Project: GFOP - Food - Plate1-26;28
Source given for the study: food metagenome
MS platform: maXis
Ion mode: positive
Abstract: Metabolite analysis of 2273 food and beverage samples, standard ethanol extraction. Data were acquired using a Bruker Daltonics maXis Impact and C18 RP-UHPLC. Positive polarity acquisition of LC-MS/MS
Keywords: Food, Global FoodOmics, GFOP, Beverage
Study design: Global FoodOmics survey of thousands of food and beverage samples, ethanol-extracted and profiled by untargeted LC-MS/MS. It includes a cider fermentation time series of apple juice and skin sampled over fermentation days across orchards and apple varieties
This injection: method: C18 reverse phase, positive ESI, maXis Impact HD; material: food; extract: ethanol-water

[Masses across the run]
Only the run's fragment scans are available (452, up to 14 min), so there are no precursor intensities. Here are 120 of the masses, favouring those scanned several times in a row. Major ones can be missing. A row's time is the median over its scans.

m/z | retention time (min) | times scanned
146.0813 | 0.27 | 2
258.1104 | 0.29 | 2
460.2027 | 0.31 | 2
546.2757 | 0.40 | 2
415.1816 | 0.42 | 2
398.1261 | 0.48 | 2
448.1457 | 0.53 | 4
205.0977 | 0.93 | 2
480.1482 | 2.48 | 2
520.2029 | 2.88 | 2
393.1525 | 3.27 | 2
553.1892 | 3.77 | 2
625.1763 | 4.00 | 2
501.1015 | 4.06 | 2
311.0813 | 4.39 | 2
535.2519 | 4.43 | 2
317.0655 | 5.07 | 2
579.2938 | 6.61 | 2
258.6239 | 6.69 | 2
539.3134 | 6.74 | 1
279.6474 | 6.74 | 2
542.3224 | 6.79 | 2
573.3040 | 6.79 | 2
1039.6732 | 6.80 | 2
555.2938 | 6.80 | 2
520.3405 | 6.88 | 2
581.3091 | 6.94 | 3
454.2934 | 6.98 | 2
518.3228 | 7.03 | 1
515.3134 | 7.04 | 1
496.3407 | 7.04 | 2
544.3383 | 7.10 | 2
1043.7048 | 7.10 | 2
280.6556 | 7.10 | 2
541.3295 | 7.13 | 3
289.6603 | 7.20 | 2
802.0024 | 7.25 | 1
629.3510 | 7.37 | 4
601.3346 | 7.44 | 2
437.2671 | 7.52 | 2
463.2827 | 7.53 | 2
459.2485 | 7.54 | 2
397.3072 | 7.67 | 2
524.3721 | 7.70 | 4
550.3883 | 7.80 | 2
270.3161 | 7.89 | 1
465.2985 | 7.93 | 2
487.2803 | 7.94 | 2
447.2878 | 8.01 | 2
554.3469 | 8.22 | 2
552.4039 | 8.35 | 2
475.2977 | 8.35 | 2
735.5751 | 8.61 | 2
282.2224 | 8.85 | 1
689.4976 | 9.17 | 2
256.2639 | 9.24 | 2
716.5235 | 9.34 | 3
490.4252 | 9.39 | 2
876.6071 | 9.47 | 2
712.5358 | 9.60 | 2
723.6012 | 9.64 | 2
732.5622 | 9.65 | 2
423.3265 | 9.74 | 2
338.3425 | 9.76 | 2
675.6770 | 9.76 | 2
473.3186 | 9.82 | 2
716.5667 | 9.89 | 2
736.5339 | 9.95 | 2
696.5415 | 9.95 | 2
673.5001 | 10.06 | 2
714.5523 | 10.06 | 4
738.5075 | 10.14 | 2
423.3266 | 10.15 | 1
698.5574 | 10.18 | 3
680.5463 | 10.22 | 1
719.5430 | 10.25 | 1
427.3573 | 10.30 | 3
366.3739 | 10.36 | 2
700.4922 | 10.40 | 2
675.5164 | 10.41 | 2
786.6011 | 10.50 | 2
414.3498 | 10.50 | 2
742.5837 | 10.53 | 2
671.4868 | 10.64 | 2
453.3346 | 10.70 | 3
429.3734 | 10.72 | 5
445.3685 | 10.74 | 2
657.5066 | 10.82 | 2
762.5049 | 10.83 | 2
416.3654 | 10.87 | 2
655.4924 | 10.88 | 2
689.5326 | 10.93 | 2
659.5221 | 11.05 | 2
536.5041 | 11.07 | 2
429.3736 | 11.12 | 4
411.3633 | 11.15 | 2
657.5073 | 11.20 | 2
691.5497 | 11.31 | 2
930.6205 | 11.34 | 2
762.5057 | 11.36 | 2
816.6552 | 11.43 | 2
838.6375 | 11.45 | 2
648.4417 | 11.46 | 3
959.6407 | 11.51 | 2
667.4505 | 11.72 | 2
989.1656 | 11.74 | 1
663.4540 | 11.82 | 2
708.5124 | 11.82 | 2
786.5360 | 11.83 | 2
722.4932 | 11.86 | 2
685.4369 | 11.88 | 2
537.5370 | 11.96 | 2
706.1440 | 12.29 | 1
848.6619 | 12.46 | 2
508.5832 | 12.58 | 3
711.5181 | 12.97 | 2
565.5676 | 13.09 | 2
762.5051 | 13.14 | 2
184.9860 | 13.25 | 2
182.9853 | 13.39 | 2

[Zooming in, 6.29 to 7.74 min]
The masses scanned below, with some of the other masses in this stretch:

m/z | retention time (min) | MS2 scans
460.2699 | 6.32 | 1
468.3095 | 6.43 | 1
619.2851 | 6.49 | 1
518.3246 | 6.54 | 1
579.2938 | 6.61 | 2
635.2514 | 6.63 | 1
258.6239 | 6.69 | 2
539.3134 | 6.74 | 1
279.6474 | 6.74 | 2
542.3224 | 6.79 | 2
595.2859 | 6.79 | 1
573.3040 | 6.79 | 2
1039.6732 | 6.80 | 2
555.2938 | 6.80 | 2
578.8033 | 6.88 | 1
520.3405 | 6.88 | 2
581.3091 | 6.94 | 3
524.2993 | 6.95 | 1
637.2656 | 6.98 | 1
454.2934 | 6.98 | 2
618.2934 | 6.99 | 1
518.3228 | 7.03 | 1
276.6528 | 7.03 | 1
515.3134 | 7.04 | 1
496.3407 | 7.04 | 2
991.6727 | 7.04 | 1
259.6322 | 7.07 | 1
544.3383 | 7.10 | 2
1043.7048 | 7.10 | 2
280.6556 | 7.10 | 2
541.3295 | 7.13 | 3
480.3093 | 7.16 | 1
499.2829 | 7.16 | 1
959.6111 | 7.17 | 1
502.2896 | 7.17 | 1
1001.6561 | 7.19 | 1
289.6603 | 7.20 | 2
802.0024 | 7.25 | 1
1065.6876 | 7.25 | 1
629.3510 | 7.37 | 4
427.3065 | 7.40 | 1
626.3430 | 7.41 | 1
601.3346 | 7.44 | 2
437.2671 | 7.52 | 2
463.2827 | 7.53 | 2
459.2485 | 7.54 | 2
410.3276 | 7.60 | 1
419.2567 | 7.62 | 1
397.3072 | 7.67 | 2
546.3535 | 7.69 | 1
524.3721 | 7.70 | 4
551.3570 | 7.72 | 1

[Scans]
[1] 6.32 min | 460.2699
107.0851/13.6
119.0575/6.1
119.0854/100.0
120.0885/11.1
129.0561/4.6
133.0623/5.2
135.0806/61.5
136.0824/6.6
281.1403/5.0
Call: Tentative composition C26H38NO6+. A better scan would help confirm this. Estimated probability 0.70.
Peaks: 135.0806: C9H11O+; 119.0854: C9H11+; 107.0851: C8H11+

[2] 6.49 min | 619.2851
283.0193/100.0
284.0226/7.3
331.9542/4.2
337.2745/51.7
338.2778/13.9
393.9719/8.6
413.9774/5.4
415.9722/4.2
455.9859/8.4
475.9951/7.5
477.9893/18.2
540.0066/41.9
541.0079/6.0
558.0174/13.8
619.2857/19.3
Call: Probably LPI 18:2, C27H49O12P, as [M+Na]+. Estimated probability 0.79.
Peaks: 619.2857: C27H49NaO12P+ (precursor); 337.2745: C21H37O3+; 283.0193: C6H13NaO9P+

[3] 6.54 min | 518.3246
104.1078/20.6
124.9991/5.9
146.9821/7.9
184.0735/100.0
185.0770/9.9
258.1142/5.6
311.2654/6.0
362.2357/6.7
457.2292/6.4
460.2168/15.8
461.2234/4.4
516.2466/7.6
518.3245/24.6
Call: Likely formula C26H48NO7P ([M+H]+, ion C26H49NO7P+). Estimated probability 0.73. Likely class: Glycerophospholipids. A better scan would help confirm this.
Peaks: 518.3245: C26H49NO7P+ (precursor); 184.0735: C5H15NO4P+; 124.9991: C2H6O4P+; 104.1078: C5H14NO+

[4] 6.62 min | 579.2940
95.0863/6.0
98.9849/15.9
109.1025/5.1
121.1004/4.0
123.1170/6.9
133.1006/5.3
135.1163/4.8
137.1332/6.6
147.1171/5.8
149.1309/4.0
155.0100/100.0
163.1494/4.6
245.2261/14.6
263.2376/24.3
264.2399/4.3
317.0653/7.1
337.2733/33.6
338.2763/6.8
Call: Tentative composition C27H48O11P+. Estimated probability 0.80. Likely class: Glycerophospholipids.
Peaks: 337.2733: C21H37O3+; 317.0653: C16H13O7+; 263.2376: C18H31O+; 245.2261: C18H29+; 155.0100: C3H8O5P+; 147.1171: C11H15+; 137.1332: C10H17+; 135.1163: C10H15+; 133.1006: C10H13+; 123.1170: C9H15+; 121.1004: C9H13+; 98.9849: H4O4P+; 95.0863: C7H11+

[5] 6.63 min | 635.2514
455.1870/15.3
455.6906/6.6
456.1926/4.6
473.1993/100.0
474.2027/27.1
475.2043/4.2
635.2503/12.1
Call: Neutral losses: C6H10O5 to 473.1993, C6H12O6 to 455.1870. Formula: undetermined. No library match.

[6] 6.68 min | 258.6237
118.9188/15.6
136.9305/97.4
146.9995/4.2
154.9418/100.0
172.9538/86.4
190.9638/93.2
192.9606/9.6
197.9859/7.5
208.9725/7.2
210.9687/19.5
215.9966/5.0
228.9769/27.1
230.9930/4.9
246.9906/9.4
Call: Likely inorganic or metal-containing ion. Estimated probability 0.80.

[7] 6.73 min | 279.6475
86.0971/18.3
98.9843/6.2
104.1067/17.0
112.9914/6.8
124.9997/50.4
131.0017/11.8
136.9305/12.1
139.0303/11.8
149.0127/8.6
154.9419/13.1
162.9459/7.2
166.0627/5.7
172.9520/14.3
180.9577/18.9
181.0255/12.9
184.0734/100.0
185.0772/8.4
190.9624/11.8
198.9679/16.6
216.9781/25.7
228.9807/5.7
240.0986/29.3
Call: Formula: undetermined. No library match.

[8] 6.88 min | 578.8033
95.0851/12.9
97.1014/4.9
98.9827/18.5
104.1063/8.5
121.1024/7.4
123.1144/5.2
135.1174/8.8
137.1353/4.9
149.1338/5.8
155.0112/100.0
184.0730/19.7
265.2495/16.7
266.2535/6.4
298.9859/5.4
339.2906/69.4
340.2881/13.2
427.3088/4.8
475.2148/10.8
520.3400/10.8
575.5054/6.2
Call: Fragments with one fitting formula: 135.1174 C10H15+, 95.0851 C7H11+. Formula: undetermined. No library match.

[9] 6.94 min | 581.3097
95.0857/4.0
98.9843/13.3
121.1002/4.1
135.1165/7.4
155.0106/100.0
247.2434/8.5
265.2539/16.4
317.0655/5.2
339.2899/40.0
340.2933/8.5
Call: Tentatively the lipid LPI 18:1 (C27H51O12P, [M+H-H2O]+). Estimated probability 0.54.
Peaks: 339.2899: C21H39O3+; 265.2539: C18H33O+; 155.0106: C3H8O5P+; 135.1165: C10H15+; 98.9843: H4O4P+; 95.0857: C7H11+

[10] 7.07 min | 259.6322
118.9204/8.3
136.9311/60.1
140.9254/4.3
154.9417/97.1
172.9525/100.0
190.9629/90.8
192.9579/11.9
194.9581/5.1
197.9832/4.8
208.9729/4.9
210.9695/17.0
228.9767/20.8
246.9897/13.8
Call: Likely inorganic or metal-containing ion. Estimated probability 0.80.

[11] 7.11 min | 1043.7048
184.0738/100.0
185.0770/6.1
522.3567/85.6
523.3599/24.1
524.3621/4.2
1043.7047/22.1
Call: The ion is C52H105N2O14P2+.

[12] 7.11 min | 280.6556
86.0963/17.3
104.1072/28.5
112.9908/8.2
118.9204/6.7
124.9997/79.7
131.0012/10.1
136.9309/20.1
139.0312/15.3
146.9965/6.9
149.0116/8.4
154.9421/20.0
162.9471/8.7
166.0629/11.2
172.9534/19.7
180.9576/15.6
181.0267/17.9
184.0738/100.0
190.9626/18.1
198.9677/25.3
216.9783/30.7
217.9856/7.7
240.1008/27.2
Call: Likely inorganic or metal-containing ion. A better scan would help confirm this. Estimated probability 0.76.

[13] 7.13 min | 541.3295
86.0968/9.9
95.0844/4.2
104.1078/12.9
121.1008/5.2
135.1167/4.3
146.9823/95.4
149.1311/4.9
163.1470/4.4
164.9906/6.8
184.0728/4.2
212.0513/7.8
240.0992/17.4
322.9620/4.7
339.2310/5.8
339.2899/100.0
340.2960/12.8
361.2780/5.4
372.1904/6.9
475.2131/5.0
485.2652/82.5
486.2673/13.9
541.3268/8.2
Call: Neutral losses: C4H8 to 485.2652. Fragments with one fitting formula: 121.1008 C9H13+, 86.0968 C5H12N+. Formula: undetermined. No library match.

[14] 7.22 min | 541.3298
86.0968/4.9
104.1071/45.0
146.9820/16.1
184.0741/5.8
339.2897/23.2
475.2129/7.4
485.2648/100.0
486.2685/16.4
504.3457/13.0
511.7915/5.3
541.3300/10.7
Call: Tentative composition C29H50O7P+. This ion alone may not settle the call.

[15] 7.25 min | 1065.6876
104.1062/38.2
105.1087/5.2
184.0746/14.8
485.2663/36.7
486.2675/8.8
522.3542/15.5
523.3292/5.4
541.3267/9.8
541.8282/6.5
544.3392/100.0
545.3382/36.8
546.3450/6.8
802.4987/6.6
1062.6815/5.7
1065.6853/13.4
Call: The ion is C52H104N2NaO14P2+. Some main peaks are unassigned, so the spectrum may be mixed.

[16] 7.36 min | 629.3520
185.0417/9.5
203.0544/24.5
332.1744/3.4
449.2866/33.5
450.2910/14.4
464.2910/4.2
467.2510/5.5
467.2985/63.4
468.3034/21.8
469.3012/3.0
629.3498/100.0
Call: Likely formula C30H54O12 ([M+Na]+, ion C30H54NaO12+). Estimated probability 0.97.
Peaks: 629.3498: C30H54NaO12+ (precursor); 467.2985: C24H44NaO7+; 467.2510: C21H39O11+; 449.2866: C24H42NaO6+; 203.0544: C8H11O6+; 185.0417: C6H10NaO5+
Structure candidates for C30H54O12 [M+Na]+, most likely first: CCCCCCCCC=CCCCCCCCC(=O)OCC1OC(CO)(OC2OC(CO)C(O)C(O)C2O)C(O)C1O 12%; CCCCCCCCC=CCCCCCCCC(=O)OCC1OC(OC2OC(CO)C(O)C(O)C2O)C(O)C(O)C1O 6%; CCCCCCCCC=CCCCCCCCC(=O)OC1C(O)C(CO)OC1(CO)OC1OC(CO)C(O)C(O)C1O 6%; CCCCCCCCC=CCCCCCCCC(=O)OCC1OC(OC2(CO)OC(CO)C(O)C2O)C(O)C(O)C1O 6%; CCCCCCCCC=CCCCCCCCC(=O)OCC1(OC2OC(CO)C(O)C(O)C2O)OC(CO)C(O)C1O 4%; other 66%

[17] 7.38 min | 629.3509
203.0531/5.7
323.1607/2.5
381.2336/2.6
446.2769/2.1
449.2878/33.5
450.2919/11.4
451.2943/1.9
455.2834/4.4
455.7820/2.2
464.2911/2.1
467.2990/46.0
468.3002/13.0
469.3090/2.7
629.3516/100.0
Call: Likely formula C30H54O12 ([M+Na]+, ion C30H54NaO12+). Estimated probability 0.89.
Peaks: 629.3516: C30H54NaO12+ (precursor); 467.2990: C24H44NaO7+; 449.2878: C24H42NaO6+; 203.0531: C6H12NaO6+
Structure candidates for C30H54O12 [M+Na]+, most likely first: CCCCCCCCC=CCCCCCCCC(=O)OCC1OC(CO)(OC2OC(CO)C(O)C(O)C2O)C(O)C1O 8%; CCCCCCCCC=CCCCCCCCC(=O)OC1C(O)C(CO)OC1(CO)OC1OC(CO)C(O)C(O)C1O 7%; CCCCCCCCC=CCCCCCCCC(=O)OCC1OC(OC2OC(CO)C(O)C(O)C2O)C(O)C(O)C1O 6%; CCCCCCCCC=CCCCCCCCC(=O)OCC1(OC2OC(CO)C(O)C(O)C2O)OC(CO)C(O)C1O 3%; other 76%

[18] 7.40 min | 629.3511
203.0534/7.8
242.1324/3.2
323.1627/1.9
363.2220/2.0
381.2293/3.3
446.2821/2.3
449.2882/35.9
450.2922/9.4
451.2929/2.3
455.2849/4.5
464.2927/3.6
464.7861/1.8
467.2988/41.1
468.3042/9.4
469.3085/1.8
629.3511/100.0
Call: Likely formula C30H54O12 ([M+Na]+, ion C30H54NaO12+). Estimated probability 0.88.
Peaks: 629.3511: C30H54NaO12+ (precursor); 467.2988: C24H44NaO7+; 455.2849: C21H43O10+; 449.2882: C24H42NaO6+; 203.0534: C6H12NaO6+
Structure candidates for C30H54O12 [M+Na]+, most likely first: CCCCCCCCC=CCCCCCCCC(=O)OCC1OC(CO)(OC2OC(CO)C(O)C(O)C2O)C(O)C1O 8%; CCCCCCCCC=CCCCCCCCC(=O)OC1C(O)C(CO)OC1(CO)OC1OC(CO)C(O)C(O)C1O 7%; CCCCCCCCC=CCCCCCCCC(=O)OCC1OC(OC2OC(CO)C(O)C(O)C2O)C(O)C(O)C1O 6%; CCCCCCCCC=CCCCCCCCC(=O)OCC1(OC2OC(CO)C(O)C(O)C2O)OC(CO)C(O)C1O 3%; other 76%

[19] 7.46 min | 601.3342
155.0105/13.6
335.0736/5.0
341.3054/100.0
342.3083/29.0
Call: Probably LPI 18:0, C27H53O12P, as [M+H]+. Estimated probability 0.78.
Peaks: 341.3054: C21H41O3+; 335.0736: C9H20O11P+; 155.0105: C3H8O5P+

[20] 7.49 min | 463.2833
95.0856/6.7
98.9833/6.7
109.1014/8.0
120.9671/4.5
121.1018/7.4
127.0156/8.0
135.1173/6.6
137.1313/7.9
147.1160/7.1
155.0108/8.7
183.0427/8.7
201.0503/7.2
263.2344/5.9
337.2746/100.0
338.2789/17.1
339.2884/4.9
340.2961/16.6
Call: Tentatively CCCCCC=CCC=CCCCCCCCC(=O)OCC(O)COP(=O)(O)OCC or a related isomer (C23H43O7P, [M+H]+). Estimated probability 0.52. Likely class: Glycerophospholipids.
Peaks: 337.2746: C21H37O3+; 183.0427: C5H12O5P+; 155.0108: C3H8O5P+; 135.1173: C10H15+; 127.0156: C2H8O4P+; 121.1018: C9H13+; 109.1014: C8H13+; 95.0856: C7H11+
Structure candidates for C23H43O7P [M+H]+, most likely first: CCCCCC=CCC=CCCCCCCCC(=O)OCC(O)COP(=O)(O)OCC 41%; CCCCCC=CCC=CCCCCCCCC(=O)OC(CO)COP(=O)(O)OCC (in silico) 5%; other 54%

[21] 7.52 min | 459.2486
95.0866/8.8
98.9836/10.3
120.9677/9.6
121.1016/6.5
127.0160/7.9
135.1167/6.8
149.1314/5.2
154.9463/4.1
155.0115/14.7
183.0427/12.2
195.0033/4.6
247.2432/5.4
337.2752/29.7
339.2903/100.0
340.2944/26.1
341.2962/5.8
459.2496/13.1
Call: The ion is C21H41NaO7P+.

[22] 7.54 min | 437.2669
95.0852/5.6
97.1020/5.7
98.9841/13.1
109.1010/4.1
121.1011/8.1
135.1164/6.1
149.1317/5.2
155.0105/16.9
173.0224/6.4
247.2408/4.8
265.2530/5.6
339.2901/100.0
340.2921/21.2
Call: [M+H]+ of C21H41O7P. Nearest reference: LPA 18:1; the fit is partial. Belongs to lysophosphatidic acid.
Peaks: 339.2901: C21H39O3+ (H3PO4 lost); 265.2530: C18H33O+; 155.0105: C3H8O5P+; 149.1317: C11H17+; 135.1164: C10H15+; 121.1011: C9H13+; 109.1010: C8H13+; 98.9841: H4O4P+; 97.1020: C7H13+; 95.0852: C7H11+

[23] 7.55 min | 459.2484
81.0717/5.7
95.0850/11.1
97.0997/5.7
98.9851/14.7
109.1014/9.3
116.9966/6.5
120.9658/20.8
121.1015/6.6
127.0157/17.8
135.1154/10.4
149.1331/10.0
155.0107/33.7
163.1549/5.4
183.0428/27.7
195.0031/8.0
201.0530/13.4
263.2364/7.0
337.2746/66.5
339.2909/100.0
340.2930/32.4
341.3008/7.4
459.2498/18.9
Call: Appears at about the same time as scan 22, and the two masses fit one molecule, C21H41O7P, as [M+H]+ there and [M+Na]+ here. So this ion is probably C21H41NaO7P+.

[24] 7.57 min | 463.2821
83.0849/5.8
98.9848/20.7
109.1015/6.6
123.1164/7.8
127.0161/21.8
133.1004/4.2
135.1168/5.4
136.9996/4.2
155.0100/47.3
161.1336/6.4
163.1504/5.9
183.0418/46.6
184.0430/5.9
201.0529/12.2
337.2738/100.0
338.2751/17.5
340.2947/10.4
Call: Tentatively CCCCCC=CCC=CCCCCCCCC(=O)OCC(O)COP(=O)(O)OCC or a related isomer (C23H43O7P, [M+H]+). Estimated probability 0.52. Likely class: Glycerophospholipids.
Peaks: 337.2738: C21H37O3+; 201.0529: C5H14O6P+; 183.0418: C5H12O5P+; 161.1336: C12H17+; 155.0100: C3H8O5P+; 136.9996: C3H6O4P+; 135.1168: C10H15+; 127.0161: C2H8O4P+; 123.1164: C9H15+; 109.1015: C8H13+; 98.9848: H4O4P+; 83.0849: C6H11+
Structure candidates for C23H43O7P [M+H]+, most likely first: CCCCCC=CCC=CCCCCCCCC(=O)OCC(O)COP(=O)(O)OCC 41%; CCCCCC=CCC=CCCCCCCCC(=O)OC(CO)COP(=O)(O)OCC (in silico) 5%; other 54%

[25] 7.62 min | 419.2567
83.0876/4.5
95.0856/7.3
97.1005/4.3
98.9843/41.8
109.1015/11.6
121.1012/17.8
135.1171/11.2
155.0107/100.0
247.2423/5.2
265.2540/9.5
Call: The ion is C21H40O6P+. Estimated probability 0.95. Likely class: Glycerophospholipids.
Peaks: 265.2540: C18H33O+; 247.2423: C18H31+; 155.0107: C3H8O5P+; 135.1171: C10H15+; 121.1012: C9H13+; 109.1015: C8H13+; 98.9843: H4O4P+; 97.1005: C7H13+; 95.0856: C7H11+

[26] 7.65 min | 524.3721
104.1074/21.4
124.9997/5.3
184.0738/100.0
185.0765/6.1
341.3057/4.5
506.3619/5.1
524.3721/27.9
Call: Fragments are those of a lysophosphatidylcholine. Mass fits LPC 18:0, C26H54NO7P, as [M+H]+.
Peaks: 524.3721: C26H55NO7P+ (precursor); 506.3619: C26H53NO6P+ (H2O lost); 341.3057: C21H41O3+; 184.0738: C5H15NO4P+; 124.9997: C2H6O4P+; 104.1074: C5H14NO+

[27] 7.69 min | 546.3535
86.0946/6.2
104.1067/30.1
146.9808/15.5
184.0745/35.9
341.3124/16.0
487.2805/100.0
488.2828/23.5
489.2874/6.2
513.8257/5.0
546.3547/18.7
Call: Comes out with scan 26, and together they fit one molecule, C26H54NO7P, as [M+H]+ there and [M+Na]+ here. Tentatively the lipid LPC 18:0 (C26H54NO7P, [M+Na]+). Estimated probability 0.52.
Peaks: 546.3547: C26H54NNaO7P+ (precursor); 487.2805: C23H45NaO7P+ (C3H9N lost); 104.1067: C5H14NO+

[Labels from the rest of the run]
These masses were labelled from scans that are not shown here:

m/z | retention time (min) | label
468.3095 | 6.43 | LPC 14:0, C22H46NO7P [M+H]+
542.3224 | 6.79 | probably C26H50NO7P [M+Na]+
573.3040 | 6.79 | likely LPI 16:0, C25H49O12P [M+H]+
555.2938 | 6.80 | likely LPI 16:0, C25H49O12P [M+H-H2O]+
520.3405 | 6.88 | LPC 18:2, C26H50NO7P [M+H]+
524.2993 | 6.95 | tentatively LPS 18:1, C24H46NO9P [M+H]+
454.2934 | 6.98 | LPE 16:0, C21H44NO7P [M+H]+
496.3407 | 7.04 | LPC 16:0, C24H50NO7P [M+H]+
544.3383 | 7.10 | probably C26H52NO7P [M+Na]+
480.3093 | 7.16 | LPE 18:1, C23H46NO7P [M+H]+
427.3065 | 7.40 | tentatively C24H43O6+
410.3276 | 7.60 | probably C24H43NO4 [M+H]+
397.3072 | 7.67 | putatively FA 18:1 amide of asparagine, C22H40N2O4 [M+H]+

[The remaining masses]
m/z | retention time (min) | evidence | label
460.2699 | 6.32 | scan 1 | tentatively C26H38NO6+
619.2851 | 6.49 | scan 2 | likely LPI 18:2, C27H49O12P [M+Na]+
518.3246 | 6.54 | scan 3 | probably C26H48NO7P [M+H]+
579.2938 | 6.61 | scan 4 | tentatively C27H48O11P+
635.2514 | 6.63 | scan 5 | unlabelled
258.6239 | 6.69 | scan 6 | probably an inorganic or metal-containing ion
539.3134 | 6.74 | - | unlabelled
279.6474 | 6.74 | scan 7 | unlabelled
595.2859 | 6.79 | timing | probably [M+Na]+ of the molecule that gives 573.3040 (likely LPI 16:0)
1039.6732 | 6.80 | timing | probably [2M+H]+ of the molecule that gives 520.3405 (LPC 18:2)
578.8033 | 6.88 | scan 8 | unlabelled
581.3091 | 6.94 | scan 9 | tentatively LPI 18:1, C27H51O12P [M+H-H2O]+
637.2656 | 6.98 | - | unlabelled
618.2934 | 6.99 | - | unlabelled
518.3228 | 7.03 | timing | probably [M+Na]+ of the molecule that gives 496.3407 (LPC 16:0)
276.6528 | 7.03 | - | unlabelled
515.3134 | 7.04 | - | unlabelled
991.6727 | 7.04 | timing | probably [2M+H]+ of the molecule that gives 496.3407 (LPC 16:0)
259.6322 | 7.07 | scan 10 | probably an inorganic or metal-containing ion
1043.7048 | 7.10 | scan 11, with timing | probably [2M+H]+ of the molecule that gives 544.3383 (C26H52NO7P)
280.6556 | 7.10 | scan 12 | probably an inorganic or metal-containing ion
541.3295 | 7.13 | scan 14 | tentatively C29H50O7P+
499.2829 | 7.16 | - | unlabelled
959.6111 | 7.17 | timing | probably [2M+H]+ of the molecule that gives 480.3093 (LPE 18:1)
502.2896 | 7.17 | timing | probably [M+Na]+ of the molecule that gives 480.3093 (LPE 18:1)
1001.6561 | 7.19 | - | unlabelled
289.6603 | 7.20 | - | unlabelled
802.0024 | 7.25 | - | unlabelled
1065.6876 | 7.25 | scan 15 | probably C52H104N2NaO14P2+ (the spectrum may be mixed)
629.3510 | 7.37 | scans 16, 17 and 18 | probably C30H54O12 [M+Na]+
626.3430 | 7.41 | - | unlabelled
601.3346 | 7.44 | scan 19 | likely LPI 18:0, C27H53O12P [M+H]+
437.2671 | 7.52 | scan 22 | tentatively LPA 18:1 or an isomer, C21H41O7P [M+H]+
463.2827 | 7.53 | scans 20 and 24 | tentatively CCCCCC=CCC=CCCCCCCCC(=O)OCC(O)COP(=O)(O)OCC or an isomer, C23H43O7P [M+H]+
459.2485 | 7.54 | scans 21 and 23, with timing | probably [M+Na]+ of the molecule that gives 437.2671 (tentatively LPA 18:1 or an isomer)
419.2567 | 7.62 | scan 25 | C21H40O6P+
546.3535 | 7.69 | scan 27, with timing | probably [M+Na]+ of the molecule that gives 524.3721 (LPC 18:0)
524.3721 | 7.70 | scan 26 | LPC 18:0, C26H54NO7P [M+H]+
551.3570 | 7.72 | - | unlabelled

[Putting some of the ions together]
- At 6.79 min, 2 masses probably come from one molecule, likely LPI 16:0 (C25H49O12P): 573.3040 [M+H]+ and 595.2859 [M+Na]+.
- At 6.88 min, 2 masses probably come from one molecule, LPC 18:2 (C26H50NO7P): 520.3405 [M+H]+ and 1039.6732 [2M+H]+.
- At 7.04 min, 3 masses probably come from one molecule, LPC 16:0 (C24H50NO7P): 496.3407 [M+H]+, 518.3228 [M+Na]+ and 991.6727 [2M+H]+.
- At 7.10 min, 2 masses probably come from one molecule, C26H52NO7P: 544.3383 [M+Na]+ and 1043.7048 [2M+H]+.
- At 7.16 min, 3 masses probably come from one molecule, LPE 18:1 (C23H46NO7P): 480.3093 [M+H]+, 502.2896 [M+Na]+ and 959.6111 [2M+H]+.
- At 7.52 min, 2 masses probably come from one molecule, tentatively LPA 18:1 or an isomer (C21H41O7P): 437.2671 [M+H]+ and 459.2485 [M+Na]+.
- At 7.70 min, 2 masses probably come from one molecule, LPC 18:0 (C26H54NO7P): 524.3721 [M+H]+ and 546.3535 [M+Na]+.